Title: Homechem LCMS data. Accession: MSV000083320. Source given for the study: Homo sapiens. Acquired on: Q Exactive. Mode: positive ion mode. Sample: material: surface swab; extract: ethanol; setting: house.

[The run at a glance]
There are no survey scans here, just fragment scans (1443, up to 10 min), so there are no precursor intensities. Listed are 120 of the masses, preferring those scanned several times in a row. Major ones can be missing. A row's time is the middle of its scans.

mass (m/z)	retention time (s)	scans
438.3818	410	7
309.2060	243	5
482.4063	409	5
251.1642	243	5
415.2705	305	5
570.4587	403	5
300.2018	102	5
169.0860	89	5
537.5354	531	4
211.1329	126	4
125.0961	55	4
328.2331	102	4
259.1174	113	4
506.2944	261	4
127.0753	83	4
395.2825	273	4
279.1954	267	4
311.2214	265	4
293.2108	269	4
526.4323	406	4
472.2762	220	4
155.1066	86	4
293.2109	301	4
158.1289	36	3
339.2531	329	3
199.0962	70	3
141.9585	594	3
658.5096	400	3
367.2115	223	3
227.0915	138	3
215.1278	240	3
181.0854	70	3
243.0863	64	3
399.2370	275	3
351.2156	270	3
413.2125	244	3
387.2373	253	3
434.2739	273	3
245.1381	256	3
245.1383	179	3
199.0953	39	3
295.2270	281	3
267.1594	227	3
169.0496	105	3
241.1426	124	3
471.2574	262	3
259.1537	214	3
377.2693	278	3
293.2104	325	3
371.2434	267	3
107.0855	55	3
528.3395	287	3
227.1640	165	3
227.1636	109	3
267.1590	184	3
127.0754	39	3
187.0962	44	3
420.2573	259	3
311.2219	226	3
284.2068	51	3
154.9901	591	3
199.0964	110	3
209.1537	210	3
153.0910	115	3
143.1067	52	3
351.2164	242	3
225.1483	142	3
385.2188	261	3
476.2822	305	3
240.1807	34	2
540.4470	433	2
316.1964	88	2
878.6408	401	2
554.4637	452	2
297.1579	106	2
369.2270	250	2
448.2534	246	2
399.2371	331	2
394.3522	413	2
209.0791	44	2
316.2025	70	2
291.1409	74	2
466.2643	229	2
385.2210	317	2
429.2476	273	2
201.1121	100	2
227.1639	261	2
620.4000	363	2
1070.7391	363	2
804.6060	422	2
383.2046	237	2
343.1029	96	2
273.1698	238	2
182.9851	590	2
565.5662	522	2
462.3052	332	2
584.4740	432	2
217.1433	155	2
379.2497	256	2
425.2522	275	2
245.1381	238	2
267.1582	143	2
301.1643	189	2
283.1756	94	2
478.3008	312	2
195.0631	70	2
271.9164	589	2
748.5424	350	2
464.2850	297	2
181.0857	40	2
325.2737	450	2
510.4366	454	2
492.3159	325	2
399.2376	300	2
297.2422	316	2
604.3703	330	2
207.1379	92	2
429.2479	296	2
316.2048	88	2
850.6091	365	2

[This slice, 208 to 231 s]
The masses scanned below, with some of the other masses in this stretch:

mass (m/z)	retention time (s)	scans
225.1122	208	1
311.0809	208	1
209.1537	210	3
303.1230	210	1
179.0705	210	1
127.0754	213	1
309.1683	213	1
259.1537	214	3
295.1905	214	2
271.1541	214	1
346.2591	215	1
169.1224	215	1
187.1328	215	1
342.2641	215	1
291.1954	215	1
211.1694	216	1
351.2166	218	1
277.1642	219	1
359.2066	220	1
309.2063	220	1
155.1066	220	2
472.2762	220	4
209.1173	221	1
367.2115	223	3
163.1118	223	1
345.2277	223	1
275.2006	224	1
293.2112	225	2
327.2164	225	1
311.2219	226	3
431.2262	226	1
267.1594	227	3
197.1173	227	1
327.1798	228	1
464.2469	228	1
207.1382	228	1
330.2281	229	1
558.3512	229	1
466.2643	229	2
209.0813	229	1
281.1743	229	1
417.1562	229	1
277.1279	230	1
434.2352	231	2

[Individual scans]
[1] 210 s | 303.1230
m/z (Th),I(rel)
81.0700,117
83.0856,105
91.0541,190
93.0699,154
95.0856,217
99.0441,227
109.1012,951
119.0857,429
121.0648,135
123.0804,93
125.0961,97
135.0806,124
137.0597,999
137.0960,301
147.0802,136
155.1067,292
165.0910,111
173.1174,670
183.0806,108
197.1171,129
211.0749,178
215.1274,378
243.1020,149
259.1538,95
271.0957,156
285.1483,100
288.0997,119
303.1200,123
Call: Ion formula C17H19O5+; adduct and structure open.
Peaks: 303.1200 = precursor; 288.0997 = C16H16O5+•; 271.0957 = C16H15O4+ (CH4O lost); 243.1020 = C15H15O3+ (C2H4O2 lost); 211.0749 = C14H11O2+ (C3H8O3 lost); 183.0806 = C13H11O+; 165.0910 = C10H13O2+; 155.1067 = C9H15O2+; 147.0802 = C10H11O+; 137.0960 = C9H13O+; 137.0597 = C8H9O2+; 135.0806 = C9H11O+; 125.0961 = C8H13O+; 123.0804 = C8H11O+; 121.0648 = C8H9O+; 119.0857 = C9H11+; 109.1012 = C8H13+; 99.0441 = C5H7O2+; 95.0856 = C7H11+; 93.0699 = C7H9+; 91.0541 = C7H7+; 83.0856 = C6H11+; 81.0700 = C6H9+

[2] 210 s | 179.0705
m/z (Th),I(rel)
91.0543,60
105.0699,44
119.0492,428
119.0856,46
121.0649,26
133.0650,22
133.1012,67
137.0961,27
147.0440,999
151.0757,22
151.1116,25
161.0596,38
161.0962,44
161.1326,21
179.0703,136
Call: Ion formula C10H11O3+; adduct and structure open. Possibly formed in the source.
Peaks: 179.0703 = precursor; 147.0440 = C9H7O2+ (CH4O lost); 119.0492 = C8H7O+ (C2H4O2 lost); 105.0699 = C8H9+ (C2H2O3 lost); 91.0543 = C7H7+ (C3H4O3 lost)

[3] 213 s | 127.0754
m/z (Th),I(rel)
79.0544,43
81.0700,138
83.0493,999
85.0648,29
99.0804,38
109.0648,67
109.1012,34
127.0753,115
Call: Ion formula C7H11O2+; adduct and structure open.
Peaks: 127.0753 = precursor; 109.0648 = C7H9O+ (H2O lost); 83.0493 = C5H7O+ (C2H4O lost); 81.0700 = C6H9+ (CH2O2 lost); 79.0544 = C6H7+ (CH4O2 lost)

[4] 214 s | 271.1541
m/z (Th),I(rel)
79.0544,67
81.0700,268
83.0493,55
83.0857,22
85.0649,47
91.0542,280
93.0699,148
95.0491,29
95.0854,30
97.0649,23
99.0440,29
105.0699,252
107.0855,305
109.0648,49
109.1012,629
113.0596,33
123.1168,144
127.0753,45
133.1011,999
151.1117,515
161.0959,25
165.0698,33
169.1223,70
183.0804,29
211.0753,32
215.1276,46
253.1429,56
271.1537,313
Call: Ion formula C14H23O5+; adduct and structure open.
Peaks: 271.1537 = precursor; 253.1429 = C14H21O4+ (H2O lost); 215.1276 = C11H19O4+ (C3H4O lost); 169.1223 = C10H17O2+; 151.1117 = C10H15O+; 133.1011 = C10H13+; 127.0753 = C7H11O2+; 123.1168 = C9H15+; 109.1012 = C8H13+; 109.0648 = C7H9O+; 107.0855 = C8H11+; 105.0699 = C8H9+; 93.0699 = C7H9+; 91.0542 = C7H7+; 85.0649 = C5H9O+; 83.0493 = C5H7O+; 81.0700 = C6H9+; 79.0544 = C6H7+

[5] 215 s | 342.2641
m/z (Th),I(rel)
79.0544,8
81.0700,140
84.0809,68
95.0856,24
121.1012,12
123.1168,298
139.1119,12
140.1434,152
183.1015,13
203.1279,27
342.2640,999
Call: Ion formula C19H36NO4+; adduct and structure open. Class: Fatty Acyls.
Peaks: 342.2640 = precursor; 203.1279 = C10H19O4+; 183.1015 = C10H15O3+; 140.1434 = C9H18N+; 139.1119 = C9H15O+; 123.1168 = C9H15+; 121.1012 = C9H13+; 95.0856 = C7H11+; 84.0809 = C5H10N+; 81.0700 = C6H9+

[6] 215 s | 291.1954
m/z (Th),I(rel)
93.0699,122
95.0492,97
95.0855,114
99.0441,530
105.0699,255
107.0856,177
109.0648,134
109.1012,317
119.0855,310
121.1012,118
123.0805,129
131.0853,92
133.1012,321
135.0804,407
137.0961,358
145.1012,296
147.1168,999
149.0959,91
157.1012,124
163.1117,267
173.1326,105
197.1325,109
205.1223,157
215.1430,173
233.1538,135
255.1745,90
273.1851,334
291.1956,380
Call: Ion formula C18H27O3+; adduct and structure open.
Peaks: 291.1956 = precursor; 273.1851 = C18H25O2+ (H2O lost); 255.1745 = C18H23O+ (2 H2O lost); 233.1538 = C15H21O2+ (C3H6O lost); 215.1430 = C15H19O+ (C3H8O2 lost); 205.1223 = C13H17O2+ (C5H10O lost); 197.1325 = C15H17+; 173.1326 = C13H17+; 163.1117 = C11H15O+; 157.1012 = C12H13+; 149.0959 = C10H13O+; 147.1168 = C11H15+; 145.1012 = C11H13+; 137.0961 = C9H13O+; 135.0804 = C9H11O+; 133.1012 = C10H13+; 131.0853 = C10H11+; 123.0805 = C8H11O+; 121.1012 = C9H13+; 119.0855 = C9H11+; 109.1012 = C8H13+; 109.0648 = C7H9O+; 107.0856 = C8H11+; 105.0699 = C8H9+; 99.0441 = C5H7O2+; 95.0855 = C7H11+; 95.0492 = C6H7O+; 93.0699 = C7H9+

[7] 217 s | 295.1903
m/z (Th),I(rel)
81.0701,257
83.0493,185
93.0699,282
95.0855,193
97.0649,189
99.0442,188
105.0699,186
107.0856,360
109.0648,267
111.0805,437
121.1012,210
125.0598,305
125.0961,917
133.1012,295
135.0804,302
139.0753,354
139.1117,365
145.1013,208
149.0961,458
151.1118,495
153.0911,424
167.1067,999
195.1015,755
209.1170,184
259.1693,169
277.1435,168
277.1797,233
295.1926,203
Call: Ion formula C17H27O4+; adduct and structure open.
Peaks: 295.1926 = precursor; 277.1797 = C17H25O3+ (H2O lost); 259.1693 = C17H23O2+ (2 H2O lost); 209.1170 = C12H17O3+ (C5H10O lost); 195.1015 = C11H15O3+; 167.1067 = C10H15O2+; 153.0911 = C9H13O2+; 151.1118 = C10H15O+; 149.0961 = C10H13O+; 145.1013 = C11H13+; 139.1117 = C9H15O+; 139.0753 = C8H11O2+; 135.0804 = C9H11O+; 133.1012 = C10H13+; 125.0961 = C8H13O+; 125.0598 = C7H9O2+; 121.1012 = C9H13+; 111.0805 = C7H11O+; 109.0648 = C7H9O+; 107.0856 = C8H11+; 105.0699 = C8H9+; 99.0442 = C5H7O2+; 97.0649 = C6H9O+; 95.0855 = C7H11+; 93.0699 = C7H9+; 83.0493 = C5H7O+; 81.0701 = C6H9+

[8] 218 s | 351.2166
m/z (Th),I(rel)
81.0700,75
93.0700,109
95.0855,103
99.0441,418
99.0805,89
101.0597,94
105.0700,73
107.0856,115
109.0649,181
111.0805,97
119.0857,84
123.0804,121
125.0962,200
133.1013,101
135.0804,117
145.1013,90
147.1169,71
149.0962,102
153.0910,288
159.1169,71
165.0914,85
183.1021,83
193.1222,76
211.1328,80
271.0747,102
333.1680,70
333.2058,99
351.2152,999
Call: Ion formula C20H31O5+; adduct and structure open.
Peaks: 351.2152 = precursor; 333.2058 = C20H29O4+ (H2O lost); 211.1328 = C12H19O3+; 193.1222 = C12H17O2+; 183.1021 = C10H15O3+; 165.0914 = C10H13O2+; 159.1169 = C12H15+; 153.0910 = C9H13O2+; 149.0962 = C10H13O+; 147.1169 = C11H15+; 145.1013 = C11H13+; 135.0804 = C9H11O+; 133.1013 = C10H13+; 125.0962 = C8H13O+; 123.0804 = C8H11O+; 119.0857 = C9H11+; 111.0805 = C7H11O+; 109.0649 = C7H9O+; 107.0856 = C8H11+; 105.0700 = C8H9+; 101.0597 = C5H9O2+; 99.0805 = C6H11O+; 99.0441 = C5H7O2+; 95.0855 = C7H11+; 93.0700 = C7H9+; 81.0700 = C6H9+

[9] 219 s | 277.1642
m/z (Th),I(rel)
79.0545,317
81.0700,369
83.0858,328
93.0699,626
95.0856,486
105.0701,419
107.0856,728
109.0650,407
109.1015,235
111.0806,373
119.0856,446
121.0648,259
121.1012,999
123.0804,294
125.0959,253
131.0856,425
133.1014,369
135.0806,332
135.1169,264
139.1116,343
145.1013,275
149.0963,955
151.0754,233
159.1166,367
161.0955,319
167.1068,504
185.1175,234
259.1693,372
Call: Ion formula C13H25O6+; adduct and structure open. Another ion of the same compound would help confirm this.
Peaks: 185.1175 = C10H17O3+ (C3H8O3 lost); 167.1068 = C10H15O2+; 161.0955 = C11H13O+; 159.1166 = C12H15+; 151.0754 = C9H11O2+; 149.0963 = C10H13O+; 145.1013 = C11H13+; 139.1116 = C9H15O+; 135.1169 = C10H15+; 135.0806 = C9H11O+; 133.1014 = C10H13+; 131.0856 = C10H11+; 125.0959 = C8H13O+; 123.0804 = C8H11O+; 121.1012 = C9H13+; 121.0648 = C8H9O+; 119.0856 = C9H11+; 111.0806 = C7H11O+; 109.1015 = C8H13+; 109.0650 = C7H9O+; 107.0856 = C8H11+; 105.0701 = C8H9+; 95.0856 = C7H11+; 93.0699 = C7H9+; 83.0858 = C6H11+; 81.0700 = C6H9+; 79.0545 = C6H7+

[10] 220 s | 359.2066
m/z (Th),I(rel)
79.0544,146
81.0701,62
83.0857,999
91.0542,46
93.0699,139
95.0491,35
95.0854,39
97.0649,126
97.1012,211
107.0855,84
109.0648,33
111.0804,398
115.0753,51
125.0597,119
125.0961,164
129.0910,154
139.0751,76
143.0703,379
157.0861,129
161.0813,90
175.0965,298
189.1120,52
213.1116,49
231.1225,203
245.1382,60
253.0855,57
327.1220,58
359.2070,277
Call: Ion formula C18H31O7+; adduct and structure open.
Peaks: 359.2070 = precursor; 245.1382 = C12H21O5+; 231.1225 = C11H19O5+; 213.1116 = C11H17O4+; 189.1120 = C9H17O4+; 175.0965 = C8H15O4+; 161.0813 = C7H13O4+; 157.0861 = C8H13O3+; 143.0703 = C7H11O3+; 139.0751 = C8H11O2+; 129.0910 = C7H13O2+; 125.0961 = C8H13O+; 125.0597 = C7H9O2+; 115.0753 = C6H11O2+; 111.0804 = C7H11O+; 107.0855 = C8H11+; 97.1012 = C7H13+; 97.0649 = C6H9O+; 93.0699 = C7H9+; 91.0542 = C7H7+; 83.0857 = C6H11+; 81.0701 = C6H9+; 79.0544 = C6H7+

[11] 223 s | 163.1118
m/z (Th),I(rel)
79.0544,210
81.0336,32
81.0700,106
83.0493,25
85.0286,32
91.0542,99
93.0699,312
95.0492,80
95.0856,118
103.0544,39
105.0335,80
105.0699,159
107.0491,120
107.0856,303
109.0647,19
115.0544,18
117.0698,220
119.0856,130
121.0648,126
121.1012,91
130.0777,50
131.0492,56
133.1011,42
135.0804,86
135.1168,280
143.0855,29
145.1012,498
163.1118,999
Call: Ion formula C11H15O+; adduct and structure open.
Peaks: 163.1118 = precursor; 145.1012 = C11H13+ (H2O lost); 135.1168 = C10H15+ (CO lost); 135.0804 = C9H11O+ (C2H4 lost); 133.1011 = C10H13+ (CH2O lost); 130.0777 = C10H10+•; 121.1012 = C9H13+ (C2H2O lost); 121.0648 = C8H9O+ (C3H6 lost); 119.0856 = C9H11+ (C2H4O lost); 117.0698 = C9H9+ (C2H6O lost); 107.0856 = C8H11+ (C3H4O lost); 107.0491 = C7H7O+ (C4H8 lost); 105.0699 = C8H9+ (C3H6O lost); 105.0335 = C7H5O+ (C4H10 lost); 103.0544 = C8H7+ (C3H8O lost); 95.0856 = C7H11+ (C4H4O lost); 95.0492 = C6H7O+ (C5H8 lost); 93.0699 = C7H9+ (C4H6O lost); 91.0542 = C7H7+ (C4H8O lost); 83.0493 = C5H7O+ (C6H8 lost); 81.0700 = C6H9+ (C5H6O lost); 81.0336 = C5H5O+ (C6H10 lost); 79.0544 = C6H7+ (C5H8O lost)

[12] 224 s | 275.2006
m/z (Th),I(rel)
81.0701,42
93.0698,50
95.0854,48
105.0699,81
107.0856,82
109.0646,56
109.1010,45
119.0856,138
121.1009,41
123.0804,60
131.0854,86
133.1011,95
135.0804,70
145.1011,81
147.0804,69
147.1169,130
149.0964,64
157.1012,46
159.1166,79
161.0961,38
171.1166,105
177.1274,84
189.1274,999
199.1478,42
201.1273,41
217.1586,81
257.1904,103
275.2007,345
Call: Ion formula C18H27O2+; adduct and structure open. Possibly formed in the source.
Peaks: 275.2007 = precursor; 257.1904 = C18H25O+ (H2O lost); 217.1586 = C15H21O+ (C3H6O lost); 201.1273 = C14H17O+ (C4H10O lost); 199.1478 = C15H19+ (C3H8O2 lost); 189.1274 = C13H17O+ (C5H10O lost); 177.1274 = C12H17O+ (C6H10O lost); 171.1166 = C13H15+; 159.1166 = C12H15+; 157.1012 = C12H13+; 149.0964 = C10H13O+; 147.1169 = C11H15+; 147.0804 = C10H11O+; 145.1011 = C11H13+; 135.0804 = C9H11O+; 133.1011 = C10H13+; 131.0854 = C10H11+; 123.0804 = C8H11O+; 121.1009 = C9H13+; 119.0856 = C9H11+; 109.1010 = C8H13+; 109.0646 = C7H9O+; 107.0856 = C8H11+; 105.0699 = C8H9+; 95.0854 = C7H11+; 93.0698 = C7H9+; 81.0701 = C6H9+

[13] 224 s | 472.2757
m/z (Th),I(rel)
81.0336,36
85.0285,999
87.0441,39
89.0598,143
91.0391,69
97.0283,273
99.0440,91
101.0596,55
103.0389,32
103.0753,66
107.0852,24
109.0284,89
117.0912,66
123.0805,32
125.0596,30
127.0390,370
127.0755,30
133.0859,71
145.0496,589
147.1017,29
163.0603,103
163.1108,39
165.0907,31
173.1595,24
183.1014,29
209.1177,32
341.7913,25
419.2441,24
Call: C20H42NO11+; most likely C20H38O11 as [M+NH4]+. No structure assigned. Class: Fatty Acyls.
Peaks: 163.0603 = C6H11O5+; 145.0496 = C6H9O4+; 133.0859 = C6H13O3+; 127.0390 = C6H7O3+; 117.0912 = C6H13O2+; 109.0284 = C6H5O2+; 103.0753 = C5H11O2+; 101.0596 = C5H9O2+; 99.0440 = C5H7O2+; 97.0283 = C5H5O2+; 91.0391 = C3H7O3+; 89.0598 = C4H9O2+; 85.0285 = C4H5O2+
Structure candidates for C20H38O11 [M+NH4]+, most likely first: 18% CCCCCCCCOC1OC(CO)C(OC2OC(CO)C(O)C(O)C2O)C(O)C1O; 82% other

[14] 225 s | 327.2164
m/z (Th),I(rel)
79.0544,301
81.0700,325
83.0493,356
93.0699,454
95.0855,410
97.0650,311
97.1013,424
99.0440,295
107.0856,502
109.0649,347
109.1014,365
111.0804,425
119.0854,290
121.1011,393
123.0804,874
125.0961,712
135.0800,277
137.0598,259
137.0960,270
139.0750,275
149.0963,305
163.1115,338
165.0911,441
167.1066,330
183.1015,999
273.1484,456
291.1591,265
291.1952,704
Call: Ion formula C18H31O5+; adduct and structure open.
Peaks: 291.1952 = C18H27O3+ (2 H2O lost); 183.1015 = C10H15O3+; 167.1066 = C10H15O2+; 165.0911 = C10H13O2+; 163.1115 = C11H15O+; 149.0963 = C10H13O+; 139.0750 = C8H11O2+; 137.0960 = C9H13O+; 137.0598 = C8H9O2+; 135.0800 = C9H11O+; 125.0961 = C8H13O+; 123.0804 = C8H11O+; 121.1011 = C9H13+; 119.0854 = C9H11+; 111.0804 = C7H11O+; 109.1014 = C8H13+; 109.0649 = C7H9O+; 107.0856 = C8H11+; 99.0440 = C5H7O2+; 97.1013 = C7H13+; 97.0650 = C6H9O+; 95.0855 = C7H11+; 93.0699 = C7H9+; 83.0493 = C5H7O+; 81.0700 = C6H9+; 79.0544 = C6H7+

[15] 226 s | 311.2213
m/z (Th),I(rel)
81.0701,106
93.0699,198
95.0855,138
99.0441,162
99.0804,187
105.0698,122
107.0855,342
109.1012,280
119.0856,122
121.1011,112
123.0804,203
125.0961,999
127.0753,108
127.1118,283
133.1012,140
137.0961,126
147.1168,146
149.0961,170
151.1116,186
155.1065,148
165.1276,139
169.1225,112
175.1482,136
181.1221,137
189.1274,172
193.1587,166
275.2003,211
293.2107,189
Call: Ion formula C18H31O4+; adduct and structure open. Possibly formed in the source.
Peaks: 293.2107 = C18H29O3+ (H2O lost); 275.2003 = C18H27O2+ (2 H2O lost); 193.1587 = C13H21O+; 181.1221 = C11H17O2+; 175.1482 = C13H19+; 169.1225 = C10H17O2+; 165.1276 = C11H17O+; 155.1065 = C9H15O2+; 151.1116 = C10H15O+; 149.0961 = C10H13O+; 147.1168 = C11H15+; 137.0961 = C9H13O+; 133.1012 = C10H13+; 127.1118 = C8H15O+; 127.0753 = C7H11O2+; 125.0961 = C8H13O+; 123.0804 = C8H11O+; 121.1011 = C9H13+; 119.0856 = C9H11+; 109.1012 = C8H13+; 107.0855 = C8H11+; 105.0698 = C8H9+; 99.0804 = C6H11O+; 99.0441 = C5H7O2+; 95.0855 = C7H11+; 93.0699 = C7H9+; 81.0701 = C6H9+

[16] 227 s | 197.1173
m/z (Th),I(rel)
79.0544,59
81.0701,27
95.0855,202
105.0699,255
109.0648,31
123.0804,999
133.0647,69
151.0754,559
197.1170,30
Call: Ion formula C11H17O3+; adduct and structure open.
Peaks: 197.1170 = precursor; 151.0754 = C9H11O2+ (C2H6O lost); 133.0647 = C9H9O+; 123.0804 = C8H11O+ (C3H6O2 lost); 105.0699 = C8H9+ (C3H8O3 lost); 95.0855 = C7H11+; 79.0544 = C6H7+

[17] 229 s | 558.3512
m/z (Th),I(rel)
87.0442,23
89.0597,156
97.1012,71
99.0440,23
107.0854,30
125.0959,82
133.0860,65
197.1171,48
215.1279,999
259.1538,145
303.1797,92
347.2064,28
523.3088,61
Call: C25H52NO12+; most likely C25H48O12 as [M+NH4]+. No structure assigned.
Peaks: 523.3088 = C25H47O11+ (H2O + NH3 lost); 303.1797 = C15H27O6+; 259.1538 = C13H23O5+; 215.1279 = C11H19O4+; 197.1171 = C11H17O3+; 133.0860 = C6H13O3+; 125.0959 = C8H13O+; 97.1012 = C7H13+; 89.0597 = C4H9O2+
Structure candidates for C25H48O12 [M+NH4]+, most likely first: 13% O=C(O)CCCCCCCC(=O)OCCOCCOCCOCCOCCOCCOCCOCCO (in silico); 9% O=C(CCCCCCCC(=O)OCCOCCOCCOCCO)OCCOCCOCCOCCO (in silico); 78% other

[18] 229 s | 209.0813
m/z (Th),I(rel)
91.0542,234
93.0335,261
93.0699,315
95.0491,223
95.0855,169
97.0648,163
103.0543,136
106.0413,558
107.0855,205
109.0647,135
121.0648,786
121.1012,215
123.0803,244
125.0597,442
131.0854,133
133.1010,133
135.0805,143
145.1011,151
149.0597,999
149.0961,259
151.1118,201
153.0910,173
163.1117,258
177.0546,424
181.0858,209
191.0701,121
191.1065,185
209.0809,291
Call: Ion formula C11H13O4+; adduct and structure open.
Peaks: 209.0809 = precursor; 191.0701 = C11H11O3+ (H2O lost); 181.0858 = C10H13O3+ (CO lost); 177.0546 = C10H9O3+ (CH4O lost); 153.0910 = C9H13O2+ (C2O2 lost); 149.0597 = C9H9O2+ (C2H4O2 lost); 135.0805 = C9H11O+ (C2H2O3 lost); 131.0854 = C10H11+ (CH2O4 lost); 125.0597 = C7H9O2+ (C4H4O2 lost); 123.0803 = C8H11O+ (C3H2O3 lost); 121.1012 = C9H13+ (C2O4 lost); 121.0648 = C8H9O+ (C3H4O3 lost); 109.0647 = C7H9O+; 107.0855 = C8H11+; 106.0413 = C7H6O+•; 103.0543 = C8H7+; 97.0648 = C6H9O+; 95.0855 = C7H11+; 95.0491 = C6H7O+; 93.0699 = C7H9+; 93.0335 = C6H5O+; 91.0542 = C7H7+

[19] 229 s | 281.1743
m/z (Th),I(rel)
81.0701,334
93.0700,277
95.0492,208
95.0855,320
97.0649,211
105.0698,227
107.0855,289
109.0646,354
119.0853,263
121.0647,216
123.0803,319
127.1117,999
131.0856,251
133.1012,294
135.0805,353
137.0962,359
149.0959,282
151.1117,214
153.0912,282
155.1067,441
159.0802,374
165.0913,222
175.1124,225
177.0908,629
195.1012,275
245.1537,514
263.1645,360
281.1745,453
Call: Ion formula C16H25O4+; adduct and structure open.
Peaks: 281.1745 = precursor; 263.1645 = C16H23O3+ (H2O lost); 245.1537 = C16H21O2+ (2 H2O lost); 195.1012 = C11H15O3+ (C5H10O lost); 177.0908 = C11H13O2+; 175.1124 = C12H15O+; 165.0913 = C10H13O2+; 155.1067 = C9H15O2+; 153.0912 = C9H13O2+; 151.1117 = C10H15O+; 149.0959 = C10H13O+; 137.0962 = C9H13O+; 135.0805 = C9H11O+; 133.1012 = C10H13+; 131.0856 = C10H11+; 127.1117 = C8H15O+; 123.0803 = C8H11O+; 121.0647 = C8H9O+; 119.0853 = C9H11+; 109.0646 = C7H9O+; 107.0855 = C8H11+; 105.0698 = C8H9+; 97.0649 = C6H9O+; 95.0855 = C7H11+; 95.0492 = C6H7O+; 93.0700 = C7H9+; 81.0701 = C6H9+

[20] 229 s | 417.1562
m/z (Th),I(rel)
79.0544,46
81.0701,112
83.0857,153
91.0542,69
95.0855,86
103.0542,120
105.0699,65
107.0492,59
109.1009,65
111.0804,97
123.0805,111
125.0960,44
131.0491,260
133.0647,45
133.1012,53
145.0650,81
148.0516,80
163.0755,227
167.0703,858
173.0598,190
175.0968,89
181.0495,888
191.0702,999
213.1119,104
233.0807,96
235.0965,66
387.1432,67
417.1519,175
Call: Ion formula C22H25O8+; adduct and structure open. Class: Furanoid lignans.
Peaks: 417.1519 = precursor; 387.1432 = C21H23O7+ (CH2O lost); 235.0965 = C13H15O4+; 233.0807 = C13H13O4+; 213.1119 = C11H17O4+; 191.0702 = C11H11O3+; 181.0495 = C9H9O4+; 175.0968 = C8H15O4+; 173.0598 = C11H9O2+; 167.0703 = C9H11O3+; 163.0755 = C10H11O2+; 145.0650 = C10H9O+; 133.1012 = C10H13+; 133.0647 = C9H9O+; 131.0491 = C9H7O+; 125.0960 = C8H13O+; 123.0805 = C8H11O+; 111.0804 = C7H11O+; 109.1009 = C8H13+; 107.0492 = C7H7O+; 105.0699 = C8H9+; 103.0542 = C8H7+; 95.0855 = C7H11+; 91.0542 = C7H7+; 83.0857 = C6H11+; 81.0701 = C6H9+; 79.0544 = C6H7+

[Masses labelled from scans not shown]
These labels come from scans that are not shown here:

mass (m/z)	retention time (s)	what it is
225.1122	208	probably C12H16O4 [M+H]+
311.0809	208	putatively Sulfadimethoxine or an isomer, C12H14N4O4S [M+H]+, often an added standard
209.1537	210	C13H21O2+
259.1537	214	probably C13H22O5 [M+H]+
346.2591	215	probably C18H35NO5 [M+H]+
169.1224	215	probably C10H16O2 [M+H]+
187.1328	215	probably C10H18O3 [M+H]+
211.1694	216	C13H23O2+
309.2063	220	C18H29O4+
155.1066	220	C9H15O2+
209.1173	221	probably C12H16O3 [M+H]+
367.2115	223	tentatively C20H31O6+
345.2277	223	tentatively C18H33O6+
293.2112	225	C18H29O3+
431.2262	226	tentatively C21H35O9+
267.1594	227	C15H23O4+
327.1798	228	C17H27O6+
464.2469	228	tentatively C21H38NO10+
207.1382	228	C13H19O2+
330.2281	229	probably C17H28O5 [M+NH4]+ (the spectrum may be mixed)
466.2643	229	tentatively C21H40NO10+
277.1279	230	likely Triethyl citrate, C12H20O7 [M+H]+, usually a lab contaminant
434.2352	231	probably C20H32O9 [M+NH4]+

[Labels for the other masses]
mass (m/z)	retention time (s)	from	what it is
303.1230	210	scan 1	C17H19O5+
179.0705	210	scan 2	C10H11O3+
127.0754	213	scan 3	C7H11O2+
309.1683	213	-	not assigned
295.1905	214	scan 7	C17H27O4+
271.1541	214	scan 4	C14H23O5+
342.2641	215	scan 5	C19H36NO4+
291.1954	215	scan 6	C18H27O3+
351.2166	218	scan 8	C20H31O5+
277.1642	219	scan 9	probably C13H25O6+
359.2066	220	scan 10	C18H31O7+
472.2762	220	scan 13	probably C20H38O11 [M+NH4]+
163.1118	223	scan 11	C11H15O+
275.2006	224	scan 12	C18H27O2+
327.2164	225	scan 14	C18H31O5+
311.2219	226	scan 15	C18H31O4+
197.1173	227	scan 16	C11H17O3+
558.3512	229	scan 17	probably C25H48O12 [M+NH4]+
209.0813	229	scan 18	C11H13O4+
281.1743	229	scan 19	C16H25O4+
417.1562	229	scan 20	C22H25O8+